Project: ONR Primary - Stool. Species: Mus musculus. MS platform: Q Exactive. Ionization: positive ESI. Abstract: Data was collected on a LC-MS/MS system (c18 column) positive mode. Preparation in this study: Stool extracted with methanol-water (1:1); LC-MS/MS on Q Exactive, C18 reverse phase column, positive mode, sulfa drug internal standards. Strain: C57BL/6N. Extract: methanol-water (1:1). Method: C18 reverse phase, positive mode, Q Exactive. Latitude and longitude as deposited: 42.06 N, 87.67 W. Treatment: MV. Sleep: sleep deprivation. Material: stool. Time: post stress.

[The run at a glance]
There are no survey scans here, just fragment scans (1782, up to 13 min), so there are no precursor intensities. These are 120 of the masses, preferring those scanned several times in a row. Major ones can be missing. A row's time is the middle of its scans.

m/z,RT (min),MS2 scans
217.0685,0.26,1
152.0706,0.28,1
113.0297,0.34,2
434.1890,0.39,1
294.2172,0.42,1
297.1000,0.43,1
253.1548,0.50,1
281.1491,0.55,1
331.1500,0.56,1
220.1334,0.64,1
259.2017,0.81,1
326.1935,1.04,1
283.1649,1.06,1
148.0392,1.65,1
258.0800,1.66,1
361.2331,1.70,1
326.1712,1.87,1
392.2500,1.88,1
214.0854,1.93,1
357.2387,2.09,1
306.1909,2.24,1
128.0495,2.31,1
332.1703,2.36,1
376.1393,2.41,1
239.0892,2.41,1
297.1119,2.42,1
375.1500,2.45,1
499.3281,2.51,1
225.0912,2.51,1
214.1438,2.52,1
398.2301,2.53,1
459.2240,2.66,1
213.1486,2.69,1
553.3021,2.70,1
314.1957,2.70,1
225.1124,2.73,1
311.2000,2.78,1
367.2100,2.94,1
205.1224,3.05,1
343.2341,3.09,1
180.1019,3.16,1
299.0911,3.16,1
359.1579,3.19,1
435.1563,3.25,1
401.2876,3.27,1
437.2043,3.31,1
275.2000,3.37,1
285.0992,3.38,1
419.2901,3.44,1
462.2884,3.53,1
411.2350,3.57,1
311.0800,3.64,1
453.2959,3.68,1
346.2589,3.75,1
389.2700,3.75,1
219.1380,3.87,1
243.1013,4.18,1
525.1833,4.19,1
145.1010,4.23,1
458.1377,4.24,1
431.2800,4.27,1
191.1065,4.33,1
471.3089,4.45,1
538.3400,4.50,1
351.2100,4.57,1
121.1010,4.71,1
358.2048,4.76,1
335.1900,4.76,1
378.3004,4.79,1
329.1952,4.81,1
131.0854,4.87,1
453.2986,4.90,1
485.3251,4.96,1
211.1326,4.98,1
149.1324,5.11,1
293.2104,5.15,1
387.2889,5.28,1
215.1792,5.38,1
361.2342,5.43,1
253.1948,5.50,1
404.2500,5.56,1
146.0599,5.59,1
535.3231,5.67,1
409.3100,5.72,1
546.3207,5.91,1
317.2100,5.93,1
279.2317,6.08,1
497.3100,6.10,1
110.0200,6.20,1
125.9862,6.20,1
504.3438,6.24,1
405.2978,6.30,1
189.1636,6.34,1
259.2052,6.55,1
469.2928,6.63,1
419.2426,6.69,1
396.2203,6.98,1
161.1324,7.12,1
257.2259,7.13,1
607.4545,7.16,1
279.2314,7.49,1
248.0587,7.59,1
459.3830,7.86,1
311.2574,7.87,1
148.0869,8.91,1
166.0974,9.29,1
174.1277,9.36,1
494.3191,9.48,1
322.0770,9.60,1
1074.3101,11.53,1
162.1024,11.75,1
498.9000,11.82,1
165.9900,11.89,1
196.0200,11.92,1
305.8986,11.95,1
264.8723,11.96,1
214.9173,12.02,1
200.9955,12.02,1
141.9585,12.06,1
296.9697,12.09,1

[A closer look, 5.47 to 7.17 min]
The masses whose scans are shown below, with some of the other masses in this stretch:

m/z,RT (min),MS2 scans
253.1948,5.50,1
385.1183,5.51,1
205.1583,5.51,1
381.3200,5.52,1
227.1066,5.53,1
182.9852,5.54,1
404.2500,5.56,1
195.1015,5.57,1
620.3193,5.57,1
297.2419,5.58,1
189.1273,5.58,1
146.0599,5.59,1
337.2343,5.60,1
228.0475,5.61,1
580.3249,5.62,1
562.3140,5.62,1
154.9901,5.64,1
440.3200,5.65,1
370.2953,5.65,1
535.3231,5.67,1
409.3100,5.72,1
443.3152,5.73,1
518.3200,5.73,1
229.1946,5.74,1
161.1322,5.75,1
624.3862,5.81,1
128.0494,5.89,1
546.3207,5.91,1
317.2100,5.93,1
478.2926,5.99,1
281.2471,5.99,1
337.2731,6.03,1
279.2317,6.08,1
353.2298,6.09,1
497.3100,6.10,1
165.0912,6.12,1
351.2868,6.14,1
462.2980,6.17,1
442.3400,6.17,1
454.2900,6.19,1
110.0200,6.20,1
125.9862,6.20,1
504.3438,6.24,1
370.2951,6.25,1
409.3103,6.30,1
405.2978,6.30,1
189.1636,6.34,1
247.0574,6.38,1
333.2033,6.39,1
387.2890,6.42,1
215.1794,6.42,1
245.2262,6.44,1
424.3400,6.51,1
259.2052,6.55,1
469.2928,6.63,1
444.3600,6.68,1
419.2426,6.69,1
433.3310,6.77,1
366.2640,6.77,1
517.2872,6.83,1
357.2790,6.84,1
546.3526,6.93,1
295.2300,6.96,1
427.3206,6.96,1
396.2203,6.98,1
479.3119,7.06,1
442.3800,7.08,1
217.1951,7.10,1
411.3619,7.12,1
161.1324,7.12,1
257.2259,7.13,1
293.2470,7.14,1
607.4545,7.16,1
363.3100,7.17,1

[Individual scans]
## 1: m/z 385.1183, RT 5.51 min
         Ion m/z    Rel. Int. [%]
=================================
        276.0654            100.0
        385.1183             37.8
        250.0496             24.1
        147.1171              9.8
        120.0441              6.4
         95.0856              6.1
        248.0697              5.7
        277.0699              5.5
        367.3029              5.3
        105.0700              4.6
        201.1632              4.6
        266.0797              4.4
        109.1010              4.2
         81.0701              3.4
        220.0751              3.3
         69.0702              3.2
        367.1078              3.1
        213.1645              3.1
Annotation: C23H17N2O4+; most likely C23H16N2O4 as [M+H]+. No structure assigned. Confidence 0.86.
Possible structures for C23H16N2O4 [M+H]+ (probability):
- O=C1C2=CN(c3ccc(O)cc3)C(=O)c3ccccc3NC2Oc2ccccc21, p=0.11
- O=C1c2ccccc2NC(c2coc3ccccc3c2=O)N1c1ccccc1O (in silico), p=0.04
- none of these, p=0.85
Peak formulas, by exact mass:
- 105.0700 C8H9+
- 120.0441 C7H6NO+
- 248.0697 C16H10NO2+ (C7H7NO2 lost)
- 250.0496 C15H8NO3+ (C8H9NO lost)
- 276.0654 C17H10NO3+ (C6H7NO lost)
- 385.1183 C23H17N2O4+ (precursor)

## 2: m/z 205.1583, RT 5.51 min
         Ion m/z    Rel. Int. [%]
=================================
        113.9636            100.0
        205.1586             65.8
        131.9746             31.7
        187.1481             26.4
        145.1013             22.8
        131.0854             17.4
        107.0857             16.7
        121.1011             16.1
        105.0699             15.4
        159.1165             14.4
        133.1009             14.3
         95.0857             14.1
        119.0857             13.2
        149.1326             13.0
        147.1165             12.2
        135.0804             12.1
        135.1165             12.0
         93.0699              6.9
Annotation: The ion is C14H21O+. Confidence 1.00.
Peak formulas, by exact mass:
- 93.0699 C7H9+ (C7H12O lost)
- 95.0857 C7H11+ (C7H10O lost)
- 105.0699 C8H9+ (C6H12O lost)
- 107.0857 C8H11+ (C6H10O lost)
- 119.0857 C9H11+ (C5H10O lost)
- 121.1011 C9H13+ (C5H8O lost)
- 131.0854 C10H11+ (C4H10O lost)
- 133.1009 C10H13+ (C4H8O lost)
- 135.0804 C9H11O+ (C5H10 lost)
- 135.1165 C10H15+ (C4H6O lost)
- 145.1013 C11H13+ (C3H8O lost)
- 147.1165 C11H15+ (C3H6O lost)
- 149.1326 C11H17+ (C3H4O lost)
- 159.1165 C12H15+ (C2H6O lost)
- 187.1481 C14H19+ (H2O lost)
- 205.1586 C14H21O+ (precursor)

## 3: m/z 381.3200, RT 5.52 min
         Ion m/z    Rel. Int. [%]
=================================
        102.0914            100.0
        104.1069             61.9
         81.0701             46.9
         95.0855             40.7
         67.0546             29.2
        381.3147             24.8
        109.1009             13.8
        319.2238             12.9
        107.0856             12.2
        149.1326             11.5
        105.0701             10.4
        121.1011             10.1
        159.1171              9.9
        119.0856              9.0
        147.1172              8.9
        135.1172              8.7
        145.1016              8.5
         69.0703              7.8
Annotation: Fragments with one fitting formula: 159.1171 C12H15+, 149.1326 C11H17+, 147.1172 C11H15+, 145.1016 C11H13+, 135.1172 C10H15+, 121.1011 C9H13+, 119.0856 C9H11+, 109.1009 C8H13+, 107.0856 C8H11+, 105.0701 C8H9+, 104.1069 C5H14NO+, 102.0914 C5H12NO+, 95.0855 C7H11+, 81.0701 C6H9+, 69.0703 C5H9+, 67.0546 C5H7+. Possible markers: 104.1069 (choline). No formula scored well. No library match.

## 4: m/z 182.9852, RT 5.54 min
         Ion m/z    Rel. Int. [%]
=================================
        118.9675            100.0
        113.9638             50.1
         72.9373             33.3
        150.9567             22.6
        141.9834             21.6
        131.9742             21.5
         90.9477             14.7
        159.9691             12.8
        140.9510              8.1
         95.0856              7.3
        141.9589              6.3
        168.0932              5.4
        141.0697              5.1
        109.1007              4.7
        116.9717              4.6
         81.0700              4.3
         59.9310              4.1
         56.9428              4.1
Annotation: Reads as inorganic or metal-containing ion. Confidence 0.80.

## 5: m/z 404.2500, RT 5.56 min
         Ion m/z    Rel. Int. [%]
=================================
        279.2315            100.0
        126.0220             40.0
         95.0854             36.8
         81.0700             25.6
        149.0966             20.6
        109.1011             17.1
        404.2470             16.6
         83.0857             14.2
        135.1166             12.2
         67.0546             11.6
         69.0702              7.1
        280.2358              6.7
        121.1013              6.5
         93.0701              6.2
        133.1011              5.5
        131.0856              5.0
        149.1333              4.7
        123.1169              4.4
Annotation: Fragments with one fitting formula: 149.0966 C10H13O+, 135.1166 C10H15+, 133.1011 C10H13+, 121.1013 C9H13+, 109.1011 C8H13+, 95.0854 C7H11+, 93.0701 C7H9+, 83.0857 C6H11+, 81.0700 C6H9+, 69.0702 C5H9+, 67.0546 C5H7+. No formula scored well. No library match.

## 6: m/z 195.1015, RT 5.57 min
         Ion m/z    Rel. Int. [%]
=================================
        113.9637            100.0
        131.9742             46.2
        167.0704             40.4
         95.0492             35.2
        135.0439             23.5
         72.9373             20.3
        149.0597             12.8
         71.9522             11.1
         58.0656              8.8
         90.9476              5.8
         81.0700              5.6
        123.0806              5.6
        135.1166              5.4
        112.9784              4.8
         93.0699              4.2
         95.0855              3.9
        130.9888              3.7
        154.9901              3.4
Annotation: C11H15O3+; most likely C11H14O3 as [M+H]+. No structure assigned. Much of the strong signal is not assigned to this ion.

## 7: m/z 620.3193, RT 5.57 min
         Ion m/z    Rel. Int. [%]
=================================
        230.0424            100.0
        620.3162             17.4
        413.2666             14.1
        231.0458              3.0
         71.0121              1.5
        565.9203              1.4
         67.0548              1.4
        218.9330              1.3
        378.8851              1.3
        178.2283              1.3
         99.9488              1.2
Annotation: Ion formula probably C29H51NO11P+. Another ion of the same compound would help confirm this. Confidence 0.65.
Peak formulas, by exact mass:
- 230.0424 C5H13NO7P+
- 620.3162 C29H51NO11P+ (precursor)

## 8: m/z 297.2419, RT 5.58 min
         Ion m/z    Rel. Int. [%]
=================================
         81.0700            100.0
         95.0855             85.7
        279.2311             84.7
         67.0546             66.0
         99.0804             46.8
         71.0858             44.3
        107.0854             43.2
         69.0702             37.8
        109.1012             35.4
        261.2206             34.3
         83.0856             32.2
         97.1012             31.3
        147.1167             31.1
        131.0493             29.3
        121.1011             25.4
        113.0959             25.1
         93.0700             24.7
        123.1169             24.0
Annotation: A weak lead: FA 18:1;O2, C18H34O4, [M+H-H2O]+. Confidence 0.53.
Peak formulas, by exact mass:
- 67.0546 C5H7+
- 69.0702 C5H9+
- 71.0858 C5H11+
- 81.0700 C6H9+
- 83.0856 C6H11+
- 93.0700 C7H9+
- 95.0855 C7H11+
- 97.1012 C7H13+
- 99.0804 C6H11O+ (C12H22O2 lost)
- 107.0854 C8H11+ (C10H22O3 lost)
- 109.1012 C8H13+ (C10H20O3 lost)
- 113.0959 C7H13O+ (C11H20O2 lost)
- 121.1011 C9H13+ (C9H20O3 lost)
- 123.1169 C9H15+ (C9H18O3 lost)
- 147.1167 C11H15+
- 261.2206 C18H29O+ (2 H2O lost)
- 279.2311 C18H31O2+ (H2O lost)

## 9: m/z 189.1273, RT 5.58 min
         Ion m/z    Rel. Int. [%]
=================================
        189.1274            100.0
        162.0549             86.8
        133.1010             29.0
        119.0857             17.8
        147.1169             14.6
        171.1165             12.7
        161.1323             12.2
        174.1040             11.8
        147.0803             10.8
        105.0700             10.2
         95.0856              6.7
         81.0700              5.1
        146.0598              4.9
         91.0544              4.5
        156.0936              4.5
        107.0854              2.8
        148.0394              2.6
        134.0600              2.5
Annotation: The ion is C13H17O+. Confidence 0.98.
Peak formulas, by exact mass:
- 81.0700 C6H9+ (C7H8O lost)
- 91.0544 C7H7+ (C6H10O lost)
- 95.0856 C7H11+ (C6H6O lost)
- 105.0700 C8H9+ (C5H8O lost)
- 119.0857 C9H11+ (C4H6O lost)
- 133.1010 C10H13+ (C3H4O lost)
- 147.0803 C10H11O+ (C3H6 lost)
- 147.1169 C11H15+ (C2H2O lost)
- 161.1323 C12H17+ (CO lost)
- 171.1165 C13H15+ (H2O lost)
- 174.1040 C12H14O+•
- 189.1274 C13H17O+ (precursor)

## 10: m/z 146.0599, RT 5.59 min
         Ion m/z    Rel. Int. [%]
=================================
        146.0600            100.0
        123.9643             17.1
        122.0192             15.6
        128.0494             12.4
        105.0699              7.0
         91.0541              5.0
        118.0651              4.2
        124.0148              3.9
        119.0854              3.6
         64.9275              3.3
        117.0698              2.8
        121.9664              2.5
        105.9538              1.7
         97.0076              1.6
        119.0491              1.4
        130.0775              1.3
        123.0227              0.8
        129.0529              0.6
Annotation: The ion is C9H8NO+.

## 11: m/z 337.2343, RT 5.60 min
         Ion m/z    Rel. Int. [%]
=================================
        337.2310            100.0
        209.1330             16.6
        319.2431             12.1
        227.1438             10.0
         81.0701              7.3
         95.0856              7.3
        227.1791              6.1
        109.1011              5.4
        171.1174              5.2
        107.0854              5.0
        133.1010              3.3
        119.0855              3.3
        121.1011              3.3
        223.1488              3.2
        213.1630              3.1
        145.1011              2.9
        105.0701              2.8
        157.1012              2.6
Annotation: Fragments with one fitting formula: 133.1010 C10H13+, 121.1011 C9H13+, 119.0855 C9H11+, 109.1011 C8H13+, 107.0854 C8H11+, 105.0701 C8H9+, 95.0856 C7H11+, 81.0701 C6H9+. No formula scored well. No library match.

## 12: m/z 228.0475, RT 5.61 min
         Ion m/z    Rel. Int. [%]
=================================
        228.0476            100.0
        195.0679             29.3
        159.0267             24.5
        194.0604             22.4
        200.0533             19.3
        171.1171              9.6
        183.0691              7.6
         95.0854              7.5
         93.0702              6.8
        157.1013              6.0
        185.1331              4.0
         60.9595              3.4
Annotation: The ion is C13H10NOS+. Confidence 0.97.
Peak formulas, by exact mass:
- 159.0267 C10H7S+ (C3H3NO lost)
- 194.0604 C13H8NO+ (H2S lost)
- 195.0679 C13H9NO+•
- 200.0533 C12H10NS+ (CO lost)
- 228.0476 C13H10NOS+ (precursor)

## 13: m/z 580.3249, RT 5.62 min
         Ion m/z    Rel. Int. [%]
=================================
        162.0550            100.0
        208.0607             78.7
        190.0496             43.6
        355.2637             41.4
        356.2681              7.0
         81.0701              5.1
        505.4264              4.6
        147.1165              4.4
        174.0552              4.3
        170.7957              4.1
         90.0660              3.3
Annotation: Fragments with one fitting formula: 81.0701 C6H9+. Formula candidates: C32H47NNaO7+ 0.08. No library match.

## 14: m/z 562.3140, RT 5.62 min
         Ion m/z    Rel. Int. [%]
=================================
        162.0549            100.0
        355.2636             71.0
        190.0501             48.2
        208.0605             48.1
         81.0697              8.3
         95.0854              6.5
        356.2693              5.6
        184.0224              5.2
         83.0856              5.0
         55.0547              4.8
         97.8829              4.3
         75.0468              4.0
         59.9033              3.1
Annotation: Formula candidates: C27H49NO9P+ 0.58; C32H45NNaO6+ 0.08. The first would be C27H48NO9P as [M+H]+. Assuming C27H49NO9P+: assigned ions: 355.2636 C24H35O2+, 208.0605 C10H10NO4+, 190.0501 C10H8NO3+, 162.0549 C9H8NO2+, 95.0854 C7H11+, 83.0856 C6H11+, 81.0697 C6H9+, 55.0547 C4H7+. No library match.

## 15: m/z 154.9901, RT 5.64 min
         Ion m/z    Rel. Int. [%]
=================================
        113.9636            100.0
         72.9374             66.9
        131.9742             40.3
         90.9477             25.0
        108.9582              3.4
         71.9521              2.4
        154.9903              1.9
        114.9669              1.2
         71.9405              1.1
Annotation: Reads as inorganic or metal-containing ion. Confidence 0.80.

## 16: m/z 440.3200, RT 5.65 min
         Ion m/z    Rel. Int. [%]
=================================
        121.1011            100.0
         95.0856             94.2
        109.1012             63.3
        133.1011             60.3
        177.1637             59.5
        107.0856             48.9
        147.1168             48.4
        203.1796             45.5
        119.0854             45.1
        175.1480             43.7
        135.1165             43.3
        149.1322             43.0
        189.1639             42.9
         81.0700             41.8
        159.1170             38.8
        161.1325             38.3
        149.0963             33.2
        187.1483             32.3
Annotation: Fragments with one fitting formula: 161.1325 C12H17+, 159.1170 C12H15+, 149.1322 C11H17+, 149.0963 C10H13O+, 147.1168 C11H15+, 135.1165 C10H15+, 133.1011 C10H13+, 121.1011 C9H13+, 119.0854 C9H11+, 109.1012 C8H13+, 107.0856 C8H11+, 95.0856 C7H11+, 81.0700 C6H9+. Formula candidates: C25H46NO3S+ 0.37; C21H46NO8+ 0.21. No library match.

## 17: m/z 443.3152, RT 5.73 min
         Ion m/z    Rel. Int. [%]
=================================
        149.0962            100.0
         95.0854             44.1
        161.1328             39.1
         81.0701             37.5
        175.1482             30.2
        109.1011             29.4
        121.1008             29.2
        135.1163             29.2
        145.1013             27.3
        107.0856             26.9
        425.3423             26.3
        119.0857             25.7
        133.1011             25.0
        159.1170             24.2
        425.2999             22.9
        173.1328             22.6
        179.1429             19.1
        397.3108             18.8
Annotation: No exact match. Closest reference: a known compound, CC(C(O)C=CC(C)(C)O)C1CCC2(C)C3C(=O)C=C4C(CCC(O)C4(C)C)C3(C)CCC12C ([M+H]+ 473.3625), shifted by -30.0470 (-C2H6). Ion C28H43O4+, neutral C28H42O4. The formula is firmer than the structure.
Peak formulas, by exact mass:
- 81.0701 C6H9+
- 95.0854 C7H11+
- 107.0856 C8H11+
- 109.1011 C8H13+
- 119.0857 C9H11+
- 121.1008 C9H13+
- 133.1011 C10H13+
- 135.1163 C10H15+
- 145.1013 C11H13+
- 149.0962 C10H13O+
- 159.1170 C12H15+
- 161.1328 C12H17+
- 173.1328 C13H17+
- 175.1482 C13H19+

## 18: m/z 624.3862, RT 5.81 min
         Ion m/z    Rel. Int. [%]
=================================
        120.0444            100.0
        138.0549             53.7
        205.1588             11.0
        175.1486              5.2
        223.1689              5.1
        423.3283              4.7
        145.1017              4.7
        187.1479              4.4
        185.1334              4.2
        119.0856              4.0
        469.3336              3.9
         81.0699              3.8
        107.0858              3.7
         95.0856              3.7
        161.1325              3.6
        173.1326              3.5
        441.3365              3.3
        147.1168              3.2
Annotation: C37H54NO7+; most likely C37H53NO7 as [M+H]+. No structure assigned. Confidence 0.87.
Peak formulas, by exact mass:
- 119.0856 C9H11+
- 120.0444 C7H6NO+
- 138.0549 C7H8NO2+
- 145.1017 C11H13+
- 175.1486 C13H19+
- 185.1334 C14H17+
- 187.1479 C14H19+
- 205.1588 C14H21O+
- 223.1689 C14H23O2+

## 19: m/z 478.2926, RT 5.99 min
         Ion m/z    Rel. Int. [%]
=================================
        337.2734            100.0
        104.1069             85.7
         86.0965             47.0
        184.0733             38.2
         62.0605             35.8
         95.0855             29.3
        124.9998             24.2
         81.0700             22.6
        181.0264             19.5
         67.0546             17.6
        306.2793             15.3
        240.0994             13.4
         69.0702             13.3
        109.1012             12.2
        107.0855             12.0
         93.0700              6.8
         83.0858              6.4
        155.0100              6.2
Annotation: The ion is C23H45NO7P+. Confidence 1.00. Class: Glycerophospholipids.
Peak formulas, by exact mass:
- 62.0605 C2H8NO+
- 67.0546 C5H7+
- 69.0702 C5H9+
- 81.0700 C6H9+
- 83.0858 C6H11+
- 86.0965 C5H12N+
- 93.0700 C7H9+
- 95.0855 C7H11+
- 104.1069 C5H14NO+
- 107.0855 C8H11+
- 109.1012 C8H13+
- 124.9998 C2H6O4P+
- 155.0100 C3H8O5P+
- 181.0264 C5H10O5P+
- 184.0733 C5H15NO4P+
- 240.0994 C8H19NO5P+
- 306.2793 C20H36NO+ (C3H9O6P lost)
- 337.2734 C21H37O3+ (C2H8NO4P lost)

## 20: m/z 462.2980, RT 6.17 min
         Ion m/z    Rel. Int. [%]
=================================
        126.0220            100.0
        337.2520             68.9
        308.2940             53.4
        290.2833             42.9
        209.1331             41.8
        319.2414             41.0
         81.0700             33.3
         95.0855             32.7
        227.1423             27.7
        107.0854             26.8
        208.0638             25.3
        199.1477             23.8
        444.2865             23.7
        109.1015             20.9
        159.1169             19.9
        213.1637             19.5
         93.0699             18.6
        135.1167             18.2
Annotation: The ion is C23H45NO6P+. Another ion of the same compound would help confirm this. Confidence 0.90.
Peak formulas, by exact mass:
- 81.0700 C6H9+
- 93.0699 C7H9+
- 95.0855 C7H11+
- 107.0854 C8H11+
- 109.1015 C8H13+
- 135.1167 C10H15+
- 159.1169 C12H15+
- 199.1477 C15H19+
- 209.1331 C16H17+
- 213.1637 C16H21+
- 227.1423 C16H19O+
- 290.2833 C20H36N+ (C3H9O6P lost)
- 308.2940 C20H38NO+ (C3H7O5P lost)
- 337.2520 C17H38O4P+ (C6H7NO2 lost)
- 444.2865 C23H43NO5P+ (H2O lost)

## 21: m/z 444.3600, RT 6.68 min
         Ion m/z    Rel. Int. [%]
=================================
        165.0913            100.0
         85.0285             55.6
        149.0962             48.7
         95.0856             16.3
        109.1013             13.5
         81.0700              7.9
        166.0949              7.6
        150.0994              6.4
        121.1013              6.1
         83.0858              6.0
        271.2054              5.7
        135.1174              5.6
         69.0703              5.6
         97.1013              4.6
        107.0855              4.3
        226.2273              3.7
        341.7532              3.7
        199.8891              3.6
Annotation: Fragments with one fitting formula: 149.0962 C10H13O+, 135.1174 C10H15+, 121.1013 C9H13+, 109.1013 C8H13+, 95.0856 C7H11+, 85.0285 C4H5O2+, 83.0858 C6H11+, 81.0700 C6H9+, 69.0703 C5H9+. Formula candidates: C25H51NO3P+ 0.13. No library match.

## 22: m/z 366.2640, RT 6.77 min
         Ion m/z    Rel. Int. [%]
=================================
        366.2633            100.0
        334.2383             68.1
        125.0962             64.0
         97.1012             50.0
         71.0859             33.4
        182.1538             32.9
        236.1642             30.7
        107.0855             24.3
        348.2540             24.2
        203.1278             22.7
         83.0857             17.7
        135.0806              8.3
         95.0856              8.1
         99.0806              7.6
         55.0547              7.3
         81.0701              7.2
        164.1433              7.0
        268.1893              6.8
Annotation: The ion is C21H36NO4+. Confidence 0.98.
Peak formulas, by exact mass:
- 55.0547 C4H7+
- 71.0859 C5H11+
- 81.0701 C6H9+
- 83.0857 C6H11+
- 95.0856 C7H11+
- 97.1012 C7H13+
- 99.0806 C6H11O+
- 107.0855 C8H11+
- 125.0962 C8H13O+
- 135.0806 C9H11O+
- 164.1433 C11H18N+
- 182.1538 C11H20NO+ (C10H16O3 lost)
- 203.1278 C10H19O4+ (C11H17N lost)
- 236.1642 C14H22NO2+ (C7H14O2 lost)
- 334.2383 C20H32NO3+ (CH4O lost)
- 348.2540 C21H34NO3+ (H2O lost)
- 366.2633 C21H36NO4+ (precursor)

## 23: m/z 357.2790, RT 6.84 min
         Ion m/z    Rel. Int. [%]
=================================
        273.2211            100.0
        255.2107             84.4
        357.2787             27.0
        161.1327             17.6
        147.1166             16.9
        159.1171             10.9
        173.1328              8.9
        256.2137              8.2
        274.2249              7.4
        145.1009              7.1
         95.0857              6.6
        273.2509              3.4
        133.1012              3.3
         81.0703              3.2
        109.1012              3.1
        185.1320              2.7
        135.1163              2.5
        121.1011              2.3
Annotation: The ion is C24H37O2+. Confidence 0.99. Class: Steroids and steroid derivatives.
Possible structures (probability):
- 3-(Tetrahydro-2H-pyran-2-yloxy)androst-5-en-17-ol, CC12CCC(OC3CCCCO3)CC1=CCC1C2CCC2(C)C(O)CCC12 as [M+H-H2O]+, p=0.04
- CC12CCC(OC3=CCCC3)CC1=CCC1C2CCC2(C)C(O)CCC12 as [M+H]+ (in silico), p=0.04
- CC12CCC3C(CCC4=CCCCC43CO)C1CCC2OC1=CCCC1 as [M+H]+, p=0.03
- none of these, p=0.89
Peak formulas, by exact mass:
- 95.0857 C7H11+
- 145.1009 C11H13+
- 147.1166 C11H15+
- 159.1171 C12H15+ (C12H22O2 lost)
- 161.1327 C12H17+ (C12H20O2 lost)
- 173.1328 C13H17+ (C11H20O2 lost)
- 255.2107 C19H27+ (C5H10O2 lost)
- 273.2211 C19H29O+ (C5H8O lost)
- 357.2787 C24H37O2+ (precursor)

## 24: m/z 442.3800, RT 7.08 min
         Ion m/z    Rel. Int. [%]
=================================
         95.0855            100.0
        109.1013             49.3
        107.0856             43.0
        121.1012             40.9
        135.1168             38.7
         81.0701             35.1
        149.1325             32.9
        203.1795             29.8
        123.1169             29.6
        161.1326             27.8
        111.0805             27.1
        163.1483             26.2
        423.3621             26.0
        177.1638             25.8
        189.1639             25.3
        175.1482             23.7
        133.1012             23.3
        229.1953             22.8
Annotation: Formula candidates: C28H48N3O+ 0.65. The first would be C28H47N3O as [M+H]+. Assuming C28H48N3O+: assigned ions: 229.1953 C17H25+, 203.1795 C15H23+, 189.1639 C14H21+, 177.1638 C13H21+, 175.1482 C13H19+, 163.1483 C12H19+, 161.1326 C12H17+, 149.1325 C11H17+, 135.1168 C10H15+, 133.1012 C10H13+, 123.1169 C9H15+, 121.1012 C9H13+, 111.0805 C7H11O+, 109.1013 C8H13+, 107.0856 C8H11+, 95.0855 C7H11+, 81.0701 C6H9+. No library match.

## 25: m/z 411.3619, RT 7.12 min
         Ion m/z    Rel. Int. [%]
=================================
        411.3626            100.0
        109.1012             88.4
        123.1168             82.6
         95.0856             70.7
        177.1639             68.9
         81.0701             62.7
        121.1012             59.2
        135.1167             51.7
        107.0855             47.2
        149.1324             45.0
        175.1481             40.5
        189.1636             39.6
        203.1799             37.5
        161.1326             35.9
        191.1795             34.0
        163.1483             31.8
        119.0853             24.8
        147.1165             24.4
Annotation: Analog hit: Ursolic acid | CC1CCC2(C(=O)O)CCC3(C)C(=CCC4C5(C)CCC(O)C(C)(C)C5CCC43C)C2C1C | [M+H-H2O]+ | delta -27.9949 | -CO. Ion formula C29H47O+. Treat the relationship as a lead only.
Peak formulas, by exact mass:
- 81.0701 C6H9+
- 95.0856 C7H11+
- 107.0855 C8H11+
- 109.1012 C8H13+
- 119.0853 C9H11+
- 121.1012 C9H13+
- 123.1168 C9H15+
- 135.1167 C10H15+
- 147.1165 C11H15+
- 149.1324 C11H17+
- 161.1326 C12H17+
- 163.1483 C12H19+
- 175.1481 C13H19+
- 177.1639 C13H21+
- 189.1636 C14H21+
- 191.1795 C14H23+
- 203.1799 C15H23+
- 411.3626 C29H47O+ (precursor)

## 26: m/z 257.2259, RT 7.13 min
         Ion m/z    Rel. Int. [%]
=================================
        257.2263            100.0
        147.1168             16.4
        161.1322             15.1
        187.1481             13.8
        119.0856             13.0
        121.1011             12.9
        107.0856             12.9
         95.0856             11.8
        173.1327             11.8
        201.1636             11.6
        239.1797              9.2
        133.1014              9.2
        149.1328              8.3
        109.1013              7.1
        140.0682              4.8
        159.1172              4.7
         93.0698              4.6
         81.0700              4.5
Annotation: The ion is C19H29+. Confidence 1.00.
Peak formulas, by exact mass:
- 81.0700 C6H9+ (C13H20 lost)
- 93.0698 C7H9+ (C12H20 lost)
- 95.0856 C7H11+ (C12H18 lost)
- 107.0856 C8H11+ (C11H18 lost)
- 109.1013 C8H13+ (C11H16 lost)
- 119.0856 C9H11+ (C10H18 lost)
- 121.1011 C9H13+ (C10H16 lost)
- 133.1014 C10H13+ (C9H16 lost)
- 147.1168 C11H15+ (C8H14 lost)
- 149.1328 C11H17+ (C8H12 lost)
- 159.1172 C12H15+ (C7H14 lost)
- 161.1322 C12H17+ (C7H12 lost)
- 173.1327 C13H17+ (C6H12 lost)
- 187.1481 C14H19+ (C5H10 lost)
- 201.1636 C15H21+ (C4H8 lost)
- 257.2263 C19H29+ (precursor)

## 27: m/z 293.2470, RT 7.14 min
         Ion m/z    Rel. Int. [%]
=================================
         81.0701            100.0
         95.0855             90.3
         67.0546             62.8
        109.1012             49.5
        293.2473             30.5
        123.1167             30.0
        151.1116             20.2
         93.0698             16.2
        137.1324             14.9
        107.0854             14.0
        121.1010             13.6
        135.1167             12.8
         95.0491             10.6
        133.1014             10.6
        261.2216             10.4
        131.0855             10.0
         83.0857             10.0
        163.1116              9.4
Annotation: A weak lead: FA 18:3 methyl ester, C19H32O2, [M+H]+. Confidence 0.84.
Peak formulas, by exact mass:
- 67.0546 C5H7+
- 81.0701 C6H9+
- 83.0857 C6H11+
- 93.0698 C7H9+
- 95.0491 C6H7O+ (C13H26O lost)
- 95.0855 C7H11+ (C12H22O2 lost)
- 107.0854 C8H11+ (C11H22O2 lost)
- 109.1012 C8H13+ (C11H20O2 lost)
- 121.1010 C9H13+ (C10H20O2 lost)
- 123.1167 C9H15+ (C10H18O2 lost)
- 131.0855 C10H11+
- 133.1014 C10H13+ (C9H20O2 lost)
- 135.1167 C10H15+ (C9H18O2 lost)
- 137.1324 C10H17+ (C9H16O2 lost)
- 151.1116 C10H15O+ (C9H18O lost)
- 163.1116 C11H15O+ (C8H18O lost)
- 261.2216 C18H29O+ (CH4O lost)
- 293.2473 C19H33O2+ (precursor)

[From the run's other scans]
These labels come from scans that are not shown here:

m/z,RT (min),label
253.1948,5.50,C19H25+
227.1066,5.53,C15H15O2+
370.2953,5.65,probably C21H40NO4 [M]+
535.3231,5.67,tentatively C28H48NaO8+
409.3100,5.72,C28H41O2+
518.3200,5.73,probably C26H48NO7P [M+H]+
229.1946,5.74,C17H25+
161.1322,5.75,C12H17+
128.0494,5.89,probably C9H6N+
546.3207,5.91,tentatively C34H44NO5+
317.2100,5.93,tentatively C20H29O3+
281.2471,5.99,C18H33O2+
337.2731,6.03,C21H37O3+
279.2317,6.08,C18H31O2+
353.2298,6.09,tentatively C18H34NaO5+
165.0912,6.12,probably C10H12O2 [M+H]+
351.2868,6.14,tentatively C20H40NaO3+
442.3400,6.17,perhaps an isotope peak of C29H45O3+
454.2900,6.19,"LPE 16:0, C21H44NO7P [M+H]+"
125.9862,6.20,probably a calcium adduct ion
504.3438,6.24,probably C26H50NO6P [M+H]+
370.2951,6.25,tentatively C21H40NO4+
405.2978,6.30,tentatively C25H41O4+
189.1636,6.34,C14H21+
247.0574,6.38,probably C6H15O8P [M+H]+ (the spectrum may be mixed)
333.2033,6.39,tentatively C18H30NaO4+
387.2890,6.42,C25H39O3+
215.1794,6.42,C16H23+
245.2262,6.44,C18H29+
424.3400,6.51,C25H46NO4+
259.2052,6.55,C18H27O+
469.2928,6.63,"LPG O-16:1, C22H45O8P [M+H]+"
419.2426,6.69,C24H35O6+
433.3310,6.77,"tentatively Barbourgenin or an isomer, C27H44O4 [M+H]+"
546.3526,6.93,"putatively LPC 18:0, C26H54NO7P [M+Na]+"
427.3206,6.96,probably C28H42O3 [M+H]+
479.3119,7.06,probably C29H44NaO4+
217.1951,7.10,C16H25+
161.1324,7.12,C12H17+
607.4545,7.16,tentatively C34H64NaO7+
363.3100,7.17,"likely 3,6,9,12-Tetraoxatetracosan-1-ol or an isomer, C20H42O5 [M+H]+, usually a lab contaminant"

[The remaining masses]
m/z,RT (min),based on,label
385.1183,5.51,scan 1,probably C23H16N2O4 [M+H]+
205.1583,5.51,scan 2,C14H21O+
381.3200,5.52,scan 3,unknown
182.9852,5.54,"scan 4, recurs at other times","probably an inorganic or metal-containing ion (perhaps background, or a peak's tail)"
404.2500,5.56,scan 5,unknown
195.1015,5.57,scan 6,probably C11H14O3 [M+H]+ (the spectrum may be mixed)
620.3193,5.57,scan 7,tentatively C29H51NO11P+
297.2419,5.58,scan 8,"tentatively FA 18:1;O2, C18H34O4 [M+H-H2O]+"
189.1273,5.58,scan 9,C13H17O+
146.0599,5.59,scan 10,probably C9H8NO+
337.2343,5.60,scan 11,unknown
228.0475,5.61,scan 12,C13H10NOS+
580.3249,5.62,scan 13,unknown
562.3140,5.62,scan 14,unknown
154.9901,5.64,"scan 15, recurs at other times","probably an inorganic or metal-containing ion (perhaps background, or a peak's tail)"
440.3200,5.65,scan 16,unknown
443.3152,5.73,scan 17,probably C28H42O4 [M+H]+
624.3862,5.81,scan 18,probably C37H53NO7 [M+H]+
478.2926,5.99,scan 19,C23H45NO7P+
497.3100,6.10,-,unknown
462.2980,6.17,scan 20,probably C23H45NO6P+
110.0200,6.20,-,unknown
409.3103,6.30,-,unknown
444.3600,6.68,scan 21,unknown
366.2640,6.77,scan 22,C21H36NO4+
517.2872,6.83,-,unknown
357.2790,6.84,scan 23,C24H37O2+
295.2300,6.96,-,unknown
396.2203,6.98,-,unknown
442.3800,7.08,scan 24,unknown
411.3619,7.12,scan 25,C29H47O+
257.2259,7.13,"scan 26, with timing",probably [M+H-2H2O]+ of the molecule that gives 293.2470 (tentatively FA 18:3 methyl ester)
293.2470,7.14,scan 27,"tentatively FA 18:3 methyl ester, C19H32O2 [M+H]+"

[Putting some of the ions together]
- At 7.14 min, 2 masses probably come from one molecule, tentatively FA 18:3 methyl ester (C19H32O2): 293.2470 [M+H]+ and 257.2259 [M+H-2H2O]+.